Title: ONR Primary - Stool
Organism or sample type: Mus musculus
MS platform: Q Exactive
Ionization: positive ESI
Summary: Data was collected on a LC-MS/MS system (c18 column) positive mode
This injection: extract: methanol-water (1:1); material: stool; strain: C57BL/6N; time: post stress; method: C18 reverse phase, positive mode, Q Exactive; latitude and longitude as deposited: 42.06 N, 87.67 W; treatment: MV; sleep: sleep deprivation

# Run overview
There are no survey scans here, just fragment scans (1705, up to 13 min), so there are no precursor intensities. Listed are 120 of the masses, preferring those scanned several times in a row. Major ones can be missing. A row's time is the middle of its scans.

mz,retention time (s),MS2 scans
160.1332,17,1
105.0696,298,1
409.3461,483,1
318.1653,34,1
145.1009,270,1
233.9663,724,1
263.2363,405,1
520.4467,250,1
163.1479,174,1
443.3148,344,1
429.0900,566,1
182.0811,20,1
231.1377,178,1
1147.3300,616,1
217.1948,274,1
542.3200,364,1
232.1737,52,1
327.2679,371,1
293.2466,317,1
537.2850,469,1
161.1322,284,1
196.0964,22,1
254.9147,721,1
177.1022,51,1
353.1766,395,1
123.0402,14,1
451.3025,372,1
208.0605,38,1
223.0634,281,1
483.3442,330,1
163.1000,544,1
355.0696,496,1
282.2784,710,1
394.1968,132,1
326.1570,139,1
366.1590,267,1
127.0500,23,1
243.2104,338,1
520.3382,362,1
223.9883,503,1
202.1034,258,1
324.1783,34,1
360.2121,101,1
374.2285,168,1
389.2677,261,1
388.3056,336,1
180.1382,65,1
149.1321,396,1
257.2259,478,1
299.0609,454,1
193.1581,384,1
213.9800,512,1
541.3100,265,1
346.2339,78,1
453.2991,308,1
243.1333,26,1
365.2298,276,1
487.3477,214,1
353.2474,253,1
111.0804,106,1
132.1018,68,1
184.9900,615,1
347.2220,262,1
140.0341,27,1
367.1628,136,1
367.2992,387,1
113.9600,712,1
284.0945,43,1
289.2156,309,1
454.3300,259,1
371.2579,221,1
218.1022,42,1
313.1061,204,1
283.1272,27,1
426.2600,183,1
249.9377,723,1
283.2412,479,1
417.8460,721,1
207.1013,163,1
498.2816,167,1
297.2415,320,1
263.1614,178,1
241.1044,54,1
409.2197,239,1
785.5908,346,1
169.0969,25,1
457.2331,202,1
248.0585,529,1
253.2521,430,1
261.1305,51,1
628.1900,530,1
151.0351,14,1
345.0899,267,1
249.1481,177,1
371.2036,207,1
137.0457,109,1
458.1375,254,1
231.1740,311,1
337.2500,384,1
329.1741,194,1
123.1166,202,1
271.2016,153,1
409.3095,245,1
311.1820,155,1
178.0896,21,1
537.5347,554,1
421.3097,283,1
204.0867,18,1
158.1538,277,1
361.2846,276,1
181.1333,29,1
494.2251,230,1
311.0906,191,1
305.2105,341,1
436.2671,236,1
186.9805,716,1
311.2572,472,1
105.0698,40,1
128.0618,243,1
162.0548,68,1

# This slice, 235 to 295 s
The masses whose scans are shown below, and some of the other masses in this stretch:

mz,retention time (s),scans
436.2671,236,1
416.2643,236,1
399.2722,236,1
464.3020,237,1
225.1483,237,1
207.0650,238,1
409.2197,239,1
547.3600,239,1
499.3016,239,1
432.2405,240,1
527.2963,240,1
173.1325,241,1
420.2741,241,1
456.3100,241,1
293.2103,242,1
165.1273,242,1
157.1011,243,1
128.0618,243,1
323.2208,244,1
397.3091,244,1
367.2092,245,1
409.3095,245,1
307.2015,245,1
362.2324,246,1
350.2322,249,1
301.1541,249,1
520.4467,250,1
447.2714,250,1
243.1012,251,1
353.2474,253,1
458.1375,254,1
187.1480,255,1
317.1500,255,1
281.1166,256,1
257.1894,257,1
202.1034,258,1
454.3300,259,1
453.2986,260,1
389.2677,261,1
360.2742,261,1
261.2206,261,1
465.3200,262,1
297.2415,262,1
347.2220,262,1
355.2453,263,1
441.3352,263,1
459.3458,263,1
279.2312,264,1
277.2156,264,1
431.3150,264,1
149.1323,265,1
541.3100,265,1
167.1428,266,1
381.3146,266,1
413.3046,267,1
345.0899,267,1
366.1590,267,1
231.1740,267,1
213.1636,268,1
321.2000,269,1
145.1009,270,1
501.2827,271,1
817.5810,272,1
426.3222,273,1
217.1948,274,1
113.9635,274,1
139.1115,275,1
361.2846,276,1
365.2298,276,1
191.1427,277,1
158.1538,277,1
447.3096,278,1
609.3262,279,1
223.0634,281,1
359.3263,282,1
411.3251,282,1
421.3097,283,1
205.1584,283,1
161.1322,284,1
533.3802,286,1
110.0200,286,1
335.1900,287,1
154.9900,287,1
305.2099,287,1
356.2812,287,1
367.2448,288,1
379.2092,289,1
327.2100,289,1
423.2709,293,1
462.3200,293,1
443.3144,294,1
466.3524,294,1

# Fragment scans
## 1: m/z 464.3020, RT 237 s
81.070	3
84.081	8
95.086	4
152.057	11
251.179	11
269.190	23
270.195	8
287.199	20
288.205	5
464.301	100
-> Low-mass fragments fit 95.086 C7H11+, 84.081 C5H10N+, 81.070 C6H9+. Commonly read as 84.081 (lysine or pipecolate immonium), though other structures fit.

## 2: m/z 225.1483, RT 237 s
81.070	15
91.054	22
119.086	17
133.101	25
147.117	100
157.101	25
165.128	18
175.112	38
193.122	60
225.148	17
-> C13H21O3+; most likely C13H20O3 as [M+H]+. No structure assigned. Confidence 0.76.
Fragment ions:
m/z 225.148 C13H21O3+ precursor
m/z 193.122 C12H17O2+
m/z 175.112 C12H15O+
m/z 165.128 C11H17O+
m/z 157.101 C12H13+
m/z 147.117 C11H15+
m/z 133.101 C10H13+
m/z 119.086 C9H11+
m/z 91.054 C7H7+
m/z 81.070 C6H9+
Candidates for C13H20O3 [M+H]+, with the chance of each:
Methyl jasmonate, CCC=CCC1C(=O)CCC1CC(=O)OC, p=7%
methyl 7-(5-oxocyclopenten-1-yl)heptanoate, COC(=O)CCCCCCC1=CCCC1=O, p=7%
none of these, p=86%

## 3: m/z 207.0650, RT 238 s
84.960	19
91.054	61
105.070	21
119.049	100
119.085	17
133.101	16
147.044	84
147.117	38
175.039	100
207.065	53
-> The ion is C11H11O4+. Confidence 1.00.
Fragment ions:
m/z 207.065 C11H11O4+ precursor
m/z 175.039 C10H7O3+
m/z 147.044 C9H7O2+
m/z 119.085 C9H11+
m/z 119.049 C8H7O+
m/z 105.070 C8H9+
m/z 91.054 C7H7+

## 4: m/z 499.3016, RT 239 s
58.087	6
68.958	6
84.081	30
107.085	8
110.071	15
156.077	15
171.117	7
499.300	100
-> Low-mass fragments fit 171.117 C13H15+, 110.071 C5H8N3+, 107.085 C8H11+, 84.081 C5H10N+. Commonly read as 110.071 (histidine immonium), 84.081 (lysine or pipecolate immonium), though other structures fit. Ranked ion formulas (unconfirmed): C26H39N6O4+, score 0.08.

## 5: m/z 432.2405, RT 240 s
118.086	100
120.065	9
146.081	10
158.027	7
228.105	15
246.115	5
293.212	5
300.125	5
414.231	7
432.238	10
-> Level 4: C21H37NO6S | [M+H]+.
Fragment ions:
m/z 432.238 C21H38NO6S+ precursor
m/z 414.231 C21H36NO5S+
m/z 300.125 C14H22NO4S+
m/z 293.212 C18H29O3+
m/z 246.115 C11H20NO3S+
m/z 228.105 C11H18NO2S+
m/z 158.027 C6H8NO2S+
m/z 146.081 C6H12NO3+
m/z 120.065 C4H10NO3+
m/z 118.086 C5H12NO2+

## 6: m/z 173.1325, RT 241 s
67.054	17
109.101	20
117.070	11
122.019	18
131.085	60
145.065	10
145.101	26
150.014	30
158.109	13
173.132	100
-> The ion is C13H17+. Confidence 0.98.
Fragment ions:
m/z 173.132 C13H17+ precursor
m/z 158.109 C12H14+•
m/z 145.101 C11H13+
m/z 131.085 C10H11+
m/z 117.070 C9H9+
m/z 109.101 C8H13+
m/z 67.054 C5H7+
Candidates for C13H18O [M+H-H2O]+, with the chance of each:
1,4,4-trimethyl-2,3-dihydronaphthalen-1-ol, CC1(C)CCC(C)(O)c2ccccc21, p=3%
2-(5,6,7,8-tetrahydronaphthalen-2-yl)propan-2-ol, CC(C)(O)c1ccc2c(c1)CCCC2, p=3%
4-(4-propan-2-ylphenyl)but-3-en-2-ol, CC(O)C=Cc1ccc(C(C)C)cc1, p=3%
2,2,3,3-tetramethyl-1H-inden-1-ol, CC1(C)c2ccccc2C(O)C1(C)C, p=3%
none of these, p=88%

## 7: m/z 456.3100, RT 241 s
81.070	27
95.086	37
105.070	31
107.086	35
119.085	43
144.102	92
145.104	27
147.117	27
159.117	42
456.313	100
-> The ion is C28H42NO4+. Confidence 0.92.
Fragment ions:
m/z 456.313 C28H42NO4+ precursor
m/z 159.117 C12H15+
m/z 147.117 C11H15+
m/z 144.102 C7H14NO2+
m/z 119.085 C9H11+
m/z 107.086 C8H11+
m/z 105.070 C8H9+
m/z 95.086 C7H11+
m/z 81.070 C6H9+

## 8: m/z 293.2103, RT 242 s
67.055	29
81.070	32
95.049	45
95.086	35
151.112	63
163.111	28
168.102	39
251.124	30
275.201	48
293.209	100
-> The ion is C18H29O3+. Confidence 1.00.
Fragment ions:
m/z 293.209 C18H29O3+ precursor
m/z 275.201 C18H27O2+
m/z 163.111 C11H15O+
m/z 151.112 C10H15O+
m/z 95.086 C7H11+
m/z 95.049 C6H7O+
m/z 81.070 C6H9+
m/z 67.055 C5H7+

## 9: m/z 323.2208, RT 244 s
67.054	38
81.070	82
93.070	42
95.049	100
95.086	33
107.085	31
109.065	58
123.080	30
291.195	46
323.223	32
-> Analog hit: FA 18:3;O2 | [M+H-H2O]+ | delta +30.0106 | +CH2O. That gives C19H31O4+. The formula is firmer than the structure.
Fragment ions:
m/z 323.223 C19H31O4+ precursor
m/z 123.080 C8H11O+
m/z 109.065 C7H9O+
m/z 107.085 C8H11+
m/z 95.086 C7H11+
m/z 95.049 C6H7O+
m/z 93.070 C7H9+
m/z 81.070 C6H9+
m/z 67.054 C5H7+

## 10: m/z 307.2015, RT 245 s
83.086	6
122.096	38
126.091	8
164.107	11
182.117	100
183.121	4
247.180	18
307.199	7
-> Tentative composition C17H27N2O3+. Confidence 0.51.
Fragment ions:
m/z 307.199 C17H27N2O3+ precursor
m/z 247.180 C15H23N2O+
m/z 182.117 C10H16NO2+
m/z 164.107 C10H14NO+
m/z 126.091 C7H12NO+
m/z 122.096 C8H12N+
m/z 83.086 C6H11+

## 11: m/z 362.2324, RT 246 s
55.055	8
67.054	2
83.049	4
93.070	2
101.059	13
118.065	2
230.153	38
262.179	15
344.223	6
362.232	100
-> The ion is C21H32NO4+. Confidence 0.99.
Fragment ions:
m/z 362.232 C21H32NO4+ precursor
m/z 344.223 C21H30NO3+
m/z 262.179 C16H24NO2+
m/z 230.153 C15H20NO+
m/z 118.065 C8H8N+
m/z 101.059 C5H9O2+
m/z 93.070 C7H9+
m/z 83.049 C5H7O+
m/z 67.054 C5H7+
m/z 55.055 C4H7+

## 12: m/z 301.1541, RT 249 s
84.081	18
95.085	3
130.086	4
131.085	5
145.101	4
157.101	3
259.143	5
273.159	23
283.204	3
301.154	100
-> Tentative composition C17H21N2O3+. Confidence 0.82.
Fragment ions:
m/z 301.154 C17H21N2O3+ precursor
m/z 273.159 C16H21N2O2+
m/z 259.143 C15H19N2O2+
m/z 157.101 C12H13+
m/z 145.101 C11H13+
m/z 131.085 C10H11+
m/z 130.086 C6H12NO2+
m/z 95.085 C7H11+
m/z 84.081 C5H10N+

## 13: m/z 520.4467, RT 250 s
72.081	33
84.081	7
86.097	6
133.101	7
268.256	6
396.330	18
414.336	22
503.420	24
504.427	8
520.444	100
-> C31H58N3O3+; most likely C31H57N3O3 as [M+H]+. No structure assigned. Confidence 0.94.
Fragment ions:
m/z 520.444 C31H58N3O3+ precursor
m/z 504.427 C31H56N2O3+•
m/z 503.420 C31H55N2O3+
m/z 133.101 C10H13+
m/z 86.097 C5H12N+
m/z 84.081 C5H10N+
m/z 72.081 C4H10N+
Candidates for C31H57N3O3 [M+H]+, with the chance of each:
CC(CCC(=O)NCCCNCCCCN)C1CCC2C3CC(O)C4CC(O)CCC4(C)C3CCC12C (in silico), p=7%
CC(CCC(=O)NCCCCNCCCN)C1CCC2C3CCC4CC(O)CCC4(C)C3CC(O)C12C (in silico), p=5%
none of these, p=88%

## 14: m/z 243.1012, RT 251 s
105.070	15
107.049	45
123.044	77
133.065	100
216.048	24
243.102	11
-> The ion is C15H15O3+. Confidence 1.00.
Fragment ions:
m/z 243.102 C15H15O3+ precursor
m/z 133.065 C9H9O+
m/z 123.044 C7H7O2+
m/z 107.049 C7H7O+
m/z 105.070 C8H9+

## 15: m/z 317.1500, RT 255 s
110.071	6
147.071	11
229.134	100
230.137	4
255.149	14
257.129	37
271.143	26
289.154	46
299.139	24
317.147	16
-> C17H21N2O4+; most likely C17H20N2O4 as [M+H]+. No structure assigned. Confidence 0.82.
Fragment ions:
m/z 317.147 C17H21N2O4+ precursor
m/z 299.139 C17H19N2O3+
m/z 289.154 C16H21N2O3+
m/z 271.143 C16H19N2O2+
m/z 257.129 C15H17N2O2+
m/z 255.149 C16H19N2O+
m/z 229.134 C14H17N2O+
Candidates for C17H20N2O4 [M+H]+, with the chance of each:
CCC1=C(C)C(=O)NC1=Cc1[nH]c(C=O)c(CCC(=O)O)c1C (in silico), p=11%
CCC1=C(C)C(=Cc2[nH]c(C=O)c(CCC(=O)O)c2C)NC1=O (in silico), p=5%
none of these, p=84%

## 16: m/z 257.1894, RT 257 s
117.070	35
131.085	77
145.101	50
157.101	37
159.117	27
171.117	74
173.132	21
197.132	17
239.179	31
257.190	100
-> The ion is C18H25O+. Confidence 1.00.
Fragment ions:
m/z 257.190 C18H25O+ precursor
m/z 239.179 C18H23+
m/z 197.132 C15H17+
m/z 173.132 C13H17+
m/z 171.117 C13H15+
m/z 159.117 C12H15+
m/z 157.101 C12H13+
m/z 145.101 C11H13+
m/z 131.085 C10H11+
m/z 117.070 C9H9+

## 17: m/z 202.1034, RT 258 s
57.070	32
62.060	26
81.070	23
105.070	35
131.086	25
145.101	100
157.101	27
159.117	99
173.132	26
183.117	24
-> Low-mass fragments fit 62.060 C2H8NO+.

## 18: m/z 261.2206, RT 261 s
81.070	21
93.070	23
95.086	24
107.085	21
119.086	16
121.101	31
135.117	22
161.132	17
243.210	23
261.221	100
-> The ion is C18H29O+. Confidence 1.00.
Fragment ions:
m/z 261.221 C18H29O+ precursor
m/z 243.210 C18H27+
m/z 161.132 C12H17+
m/z 135.117 C10H15+
m/z 121.101 C9H13+
m/z 119.086 C9H11+
m/z 107.085 C8H11+
m/z 95.086 C7H11+
m/z 93.070 C7H9+
m/z 81.070 C6H9+

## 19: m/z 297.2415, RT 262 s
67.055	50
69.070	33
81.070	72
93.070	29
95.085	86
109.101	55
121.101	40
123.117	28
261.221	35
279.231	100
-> Tentatively the lipid FA 18:1;O2 (C18H34O4, [M+H-H2O]+). Confidence 0.55.
Fragment ions:
m/z 279.231 C18H31O2+
m/z 261.221 C18H29O+
m/z 123.117 C9H15+
m/z 121.101 C9H13+
m/z 109.101 C8H13+
m/z 95.085 C7H11+
m/z 93.070 C7H9+
m/z 81.070 C6H9+
m/z 69.070 C5H9+
m/z 67.055 C5H7+

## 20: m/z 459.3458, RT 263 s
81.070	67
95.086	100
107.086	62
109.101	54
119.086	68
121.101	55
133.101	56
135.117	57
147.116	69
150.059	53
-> The ion is C29H47O4+. Confidence 0.99.
Fragment ions:
m/z 147.116 C11H15+
m/z 135.117 C10H15+
m/z 133.101 C10H13+
m/z 121.101 C9H13+
m/z 119.086 C9H11+
m/z 109.101 C8H13+
m/z 107.086 C8H11+
m/z 95.086 C7H11+
m/z 81.070 C6H9+

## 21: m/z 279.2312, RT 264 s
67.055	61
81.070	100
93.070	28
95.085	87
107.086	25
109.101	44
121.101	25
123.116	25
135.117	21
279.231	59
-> Comes out with scan 19, and the two masses fit one molecule, C18H34O4, as [M+H-H2O]+ there and [M+H-2H2O]+ here. So this ion is probably C18H31O2+.
Fragment ions:
m/z 279.231 C18H31O2+ precursor
m/z 135.117 C10H15+
m/z 123.116 C9H15+
m/z 121.101 C9H13+
m/z 109.101 C8H13+
m/z 107.086 C8H11+
m/z 95.085 C7H11+
m/z 93.070 C7H9+
m/z 81.070 C6H9+
m/z 67.055 C5H7+

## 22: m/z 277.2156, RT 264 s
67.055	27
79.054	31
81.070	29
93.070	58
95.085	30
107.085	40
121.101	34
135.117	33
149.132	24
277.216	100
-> The ion is C18H29O2+. Confidence 1.00.
Fragment ions:
m/z 277.216 C18H29O2+ precursor
m/z 149.132 C11H17+
m/z 135.117 C10H15+
m/z 121.101 C9H13+
m/z 107.085 C8H11+
m/z 95.085 C7H11+
m/z 93.070 C7H9+
m/z 81.070 C6H9+
m/z 79.054 C6H7+
m/z 67.055 C5H7+

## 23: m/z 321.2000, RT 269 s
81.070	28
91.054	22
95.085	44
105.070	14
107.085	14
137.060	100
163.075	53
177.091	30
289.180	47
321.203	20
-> Low-mass fragments fit 107.085 C8H11+, 105.070 C8H9+, 95.085 C7H11+, 91.054 C7H7+, 81.070 C6H9+. Commonly read as 91.054 (benzyl or tropylium), though other structures fit.

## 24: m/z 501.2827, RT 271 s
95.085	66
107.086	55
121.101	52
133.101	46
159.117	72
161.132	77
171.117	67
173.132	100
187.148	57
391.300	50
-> Tentative composition C27H42NaO7+. Another ion of the same compound would help confirm this. Confidence 0.63.
Fragment ions:
m/z 187.148 C14H19+
m/z 173.132 C13H17+
m/z 171.117 C13H15+
m/z 161.132 C12H17+
m/z 159.117 C12H15+
m/z 133.101 C10H13+
m/z 121.101 C9H13+
m/z 107.086 C8H11+
m/z 95.085 C7H11+

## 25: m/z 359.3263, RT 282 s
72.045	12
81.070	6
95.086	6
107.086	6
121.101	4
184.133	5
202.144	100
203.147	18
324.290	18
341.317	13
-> C20H43N2O3+; most likely C20H42N2O3 as [M+H]+. No structure assigned. A better scan would help confirm this. Confidence 0.91.
Fragment ions:
m/z 341.317 C20H41N2O2+
m/z 324.290 C20H38NO2+
m/z 202.144 C10H20NO3+
m/z 184.133 C10H18NO2+
m/z 121.101 C9H13+
m/z 107.086 C8H11+
m/z 95.086 C7H11+
m/z 81.070 C6H9+
m/z 72.045 C3H6NO+
Candidates for C20H42N2O3 [M+H]+, with the chance of each:
NCCCCNC(=O)CCCCCCCCC(O)CCCCCCO (in silico), p=8%
NCCCCNC(=O)CCCCCCCC(O)CCCCCCCO (in silico), p=7%
none of these, p=85%

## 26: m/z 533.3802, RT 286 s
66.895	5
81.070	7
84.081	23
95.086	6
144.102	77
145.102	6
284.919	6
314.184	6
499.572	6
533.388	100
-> Low-mass fragments fit 144.102 C7H14NO2+, 95.086 C7H11+, 84.081 C5H10N+, 81.070 C6H9+. Commonly read as 84.081 (lysine or pipecolate immonium), though other structures fit.

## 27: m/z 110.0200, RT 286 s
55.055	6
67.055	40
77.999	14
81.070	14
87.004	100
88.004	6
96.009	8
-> Unknown.

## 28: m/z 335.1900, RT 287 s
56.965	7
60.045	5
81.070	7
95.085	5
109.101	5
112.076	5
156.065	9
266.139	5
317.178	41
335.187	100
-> Low-mass fragments fit 112.076 C6H10NO+, 109.101 C8H13+, 95.085 C7H11+, 81.070 C6H9+, 60.045 C2H6NO+.

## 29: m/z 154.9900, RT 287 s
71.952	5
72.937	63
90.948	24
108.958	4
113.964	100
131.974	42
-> Likely inorganic or metal-containing ion. Confidence 0.80.

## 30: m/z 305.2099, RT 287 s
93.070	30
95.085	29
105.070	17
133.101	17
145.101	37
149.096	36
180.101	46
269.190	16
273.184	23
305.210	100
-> The ion is C19H29O3+. Confidence 1.00.
Fragment ions:
m/z 305.210 C19H29O3+ precursor
m/z 273.184 C18H25O2+
m/z 269.190 C19H25O+
m/z 149.096 C10H13O+
m/z 145.101 C11H13+
m/z 133.101 C10H13+
m/z 105.070 C8H9+
m/z 95.085 C7H11+
m/z 93.070 C7H9+

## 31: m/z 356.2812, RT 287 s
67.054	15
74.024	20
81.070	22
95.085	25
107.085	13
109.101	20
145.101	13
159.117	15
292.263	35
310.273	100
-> Low-mass fragments fit 145.101 C11H13+, 109.101 C8H13+, 107.085 C8H11+, 95.085 C7H11+, 81.070 C6H9+, 74.024 C2H4NO2+, 67.054 C5H7+.

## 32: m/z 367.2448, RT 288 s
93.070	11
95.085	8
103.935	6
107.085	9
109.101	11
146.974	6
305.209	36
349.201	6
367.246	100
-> Tentatively bempedoic acid, CC(C)(CCCCCC(O)CCCCCC(C)(C)C(=O)O)C(=O)O or a related isomer (C19H36O5, [M+Na]+). A better scan would help confirm this. Confidence 0.52.
Fragment ions:
m/z 367.246 C19H36NaO5+ precursor
m/z 305.209 C17H30NaO3+
m/z 109.101 C8H13+
m/z 107.085 C8H11+
m/z 95.085 C7H11+
m/z 93.070 C7H9+

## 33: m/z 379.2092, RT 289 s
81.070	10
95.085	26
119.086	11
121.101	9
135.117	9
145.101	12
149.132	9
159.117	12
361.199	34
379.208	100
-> Tentative composition C19H32NaO6+. Confidence 0.57.
Fragment ions:
m/z 379.208 C19H32NaO6+ precursor
m/z 361.199 C19H30NaO5+
m/z 159.117 C12H15+
m/z 149.132 C11H17+
m/z 145.101 C11H13+
m/z 135.117 C10H15+
m/z 121.101 C9H13+
m/z 119.086 C9H11+
m/z 95.085 C7H11+
m/z 81.070 C6H9+

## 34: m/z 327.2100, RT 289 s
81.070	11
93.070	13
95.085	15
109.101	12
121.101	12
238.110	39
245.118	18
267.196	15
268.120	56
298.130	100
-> Low-mass fragments fit 121.101 C9H13+, 109.101 C8H13+, 95.085 C7H11+, 93.070 C7H9+, 81.070 C6H9+.

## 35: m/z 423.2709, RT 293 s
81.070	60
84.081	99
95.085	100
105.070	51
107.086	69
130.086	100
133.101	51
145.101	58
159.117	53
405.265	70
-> Low-mass fragments fit 159.117 C12H15+, 145.101 C11H13+, 133.101 C10H13+, 130.086 C6H12NO2+, 107.086 C8H11+, 105.070 C8H9+, 95.085 C7H11+, 84.081 C5H10N+, 81.070 C6H9+. Commonly read as 84.081 (lysine or pipecolate immonium), though other structures fit.

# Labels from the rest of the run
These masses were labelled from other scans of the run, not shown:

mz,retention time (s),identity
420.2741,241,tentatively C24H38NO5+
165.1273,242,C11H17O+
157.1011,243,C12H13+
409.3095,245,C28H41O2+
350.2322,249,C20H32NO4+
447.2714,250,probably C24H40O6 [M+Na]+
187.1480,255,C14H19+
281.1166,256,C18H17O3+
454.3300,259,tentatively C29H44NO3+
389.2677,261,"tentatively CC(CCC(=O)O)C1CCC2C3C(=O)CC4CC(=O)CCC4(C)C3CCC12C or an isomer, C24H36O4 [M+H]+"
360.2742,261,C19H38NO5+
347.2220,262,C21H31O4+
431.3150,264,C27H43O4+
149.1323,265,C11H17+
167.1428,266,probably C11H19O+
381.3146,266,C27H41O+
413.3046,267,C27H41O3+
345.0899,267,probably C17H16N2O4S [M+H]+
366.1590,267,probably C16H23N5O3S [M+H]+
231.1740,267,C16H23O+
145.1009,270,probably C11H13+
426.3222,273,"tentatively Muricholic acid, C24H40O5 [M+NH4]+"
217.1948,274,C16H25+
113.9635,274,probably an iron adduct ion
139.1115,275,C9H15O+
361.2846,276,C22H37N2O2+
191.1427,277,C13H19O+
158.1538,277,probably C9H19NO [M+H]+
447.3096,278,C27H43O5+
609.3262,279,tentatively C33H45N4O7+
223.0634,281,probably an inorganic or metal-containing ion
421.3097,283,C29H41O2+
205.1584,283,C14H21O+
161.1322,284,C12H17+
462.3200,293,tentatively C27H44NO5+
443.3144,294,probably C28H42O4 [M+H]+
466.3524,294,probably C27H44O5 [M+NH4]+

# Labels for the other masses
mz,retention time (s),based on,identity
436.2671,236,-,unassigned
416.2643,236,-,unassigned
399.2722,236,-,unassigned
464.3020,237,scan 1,unassigned
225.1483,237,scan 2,probably C13H20O3 [M+H]+
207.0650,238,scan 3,C11H11O4+
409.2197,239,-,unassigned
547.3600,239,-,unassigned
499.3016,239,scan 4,unassigned
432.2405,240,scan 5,probably C21H37NO6S [M+H]+
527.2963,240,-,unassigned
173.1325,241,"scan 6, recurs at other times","C13H17+ (perhaps background, or a peak's tail)"
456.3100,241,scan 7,C28H42NO4+
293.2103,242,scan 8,C18H29O3+
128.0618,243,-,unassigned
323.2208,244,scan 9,C19H31O4+
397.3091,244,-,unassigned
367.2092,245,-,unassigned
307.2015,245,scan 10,tentatively C17H27N2O3+
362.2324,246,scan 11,C21H32NO4+
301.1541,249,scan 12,tentatively C17H21N2O3+
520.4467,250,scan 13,probably C31H57N3O3 [M+H]+
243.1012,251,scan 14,C15H15O3+
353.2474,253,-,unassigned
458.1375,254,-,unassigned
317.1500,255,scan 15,probably C17H20N2O4 [M+H]+
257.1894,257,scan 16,C18H25O+
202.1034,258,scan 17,unassigned
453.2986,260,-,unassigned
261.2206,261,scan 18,C18H29O+
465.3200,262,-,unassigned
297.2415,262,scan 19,"tentatively FA 18:1;O2, C18H34O4 [M+H-H2O]+"
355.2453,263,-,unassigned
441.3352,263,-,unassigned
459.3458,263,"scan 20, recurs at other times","C29H47O4+ (perhaps background, or a peak's tail)"
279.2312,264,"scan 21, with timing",probably [M+H-2H2O]+ of the molecule that gives 297.2415 (tentatively FA 18:1;O2)
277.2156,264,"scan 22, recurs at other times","C18H29O2+ (perhaps background, or a peak's tail)"
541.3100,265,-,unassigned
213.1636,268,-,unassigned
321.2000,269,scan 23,unassigned
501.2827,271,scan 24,tentatively C27H42NaO7+
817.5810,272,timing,probably [2M+H]+ of the molecule that gives 426.3222 (tentatively Muricholic acid)
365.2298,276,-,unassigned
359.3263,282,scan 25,probably C20H42N2O3 [M+H]+
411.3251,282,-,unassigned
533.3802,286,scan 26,unassigned
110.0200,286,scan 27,unassigned
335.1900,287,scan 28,unassigned
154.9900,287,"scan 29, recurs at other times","probably an inorganic or metal-containing ion (perhaps background, or a peak's tail)"
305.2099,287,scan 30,C19H29O3+
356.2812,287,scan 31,unassigned
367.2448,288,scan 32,"tentatively bempedoic acid or an isomer, C19H36O5 [M+Na]+"
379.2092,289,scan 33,tentatively C19H32NaO6+
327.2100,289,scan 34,unassigned
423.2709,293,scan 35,unassigned

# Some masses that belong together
- At 262 s, 2 masses probably come from one molecule, tentatively FA 18:1;O2 (C18H34O4): 297.2415 [M+H-H2O]+ and 279.2312 [M+H-2H2O]+.
- At 273 s, 2 masses probably come from one molecule, tentatively Muricholic acid (C24H40O5): 426.3222 [M+NH4]+ and 817.5810 [2M+H]+.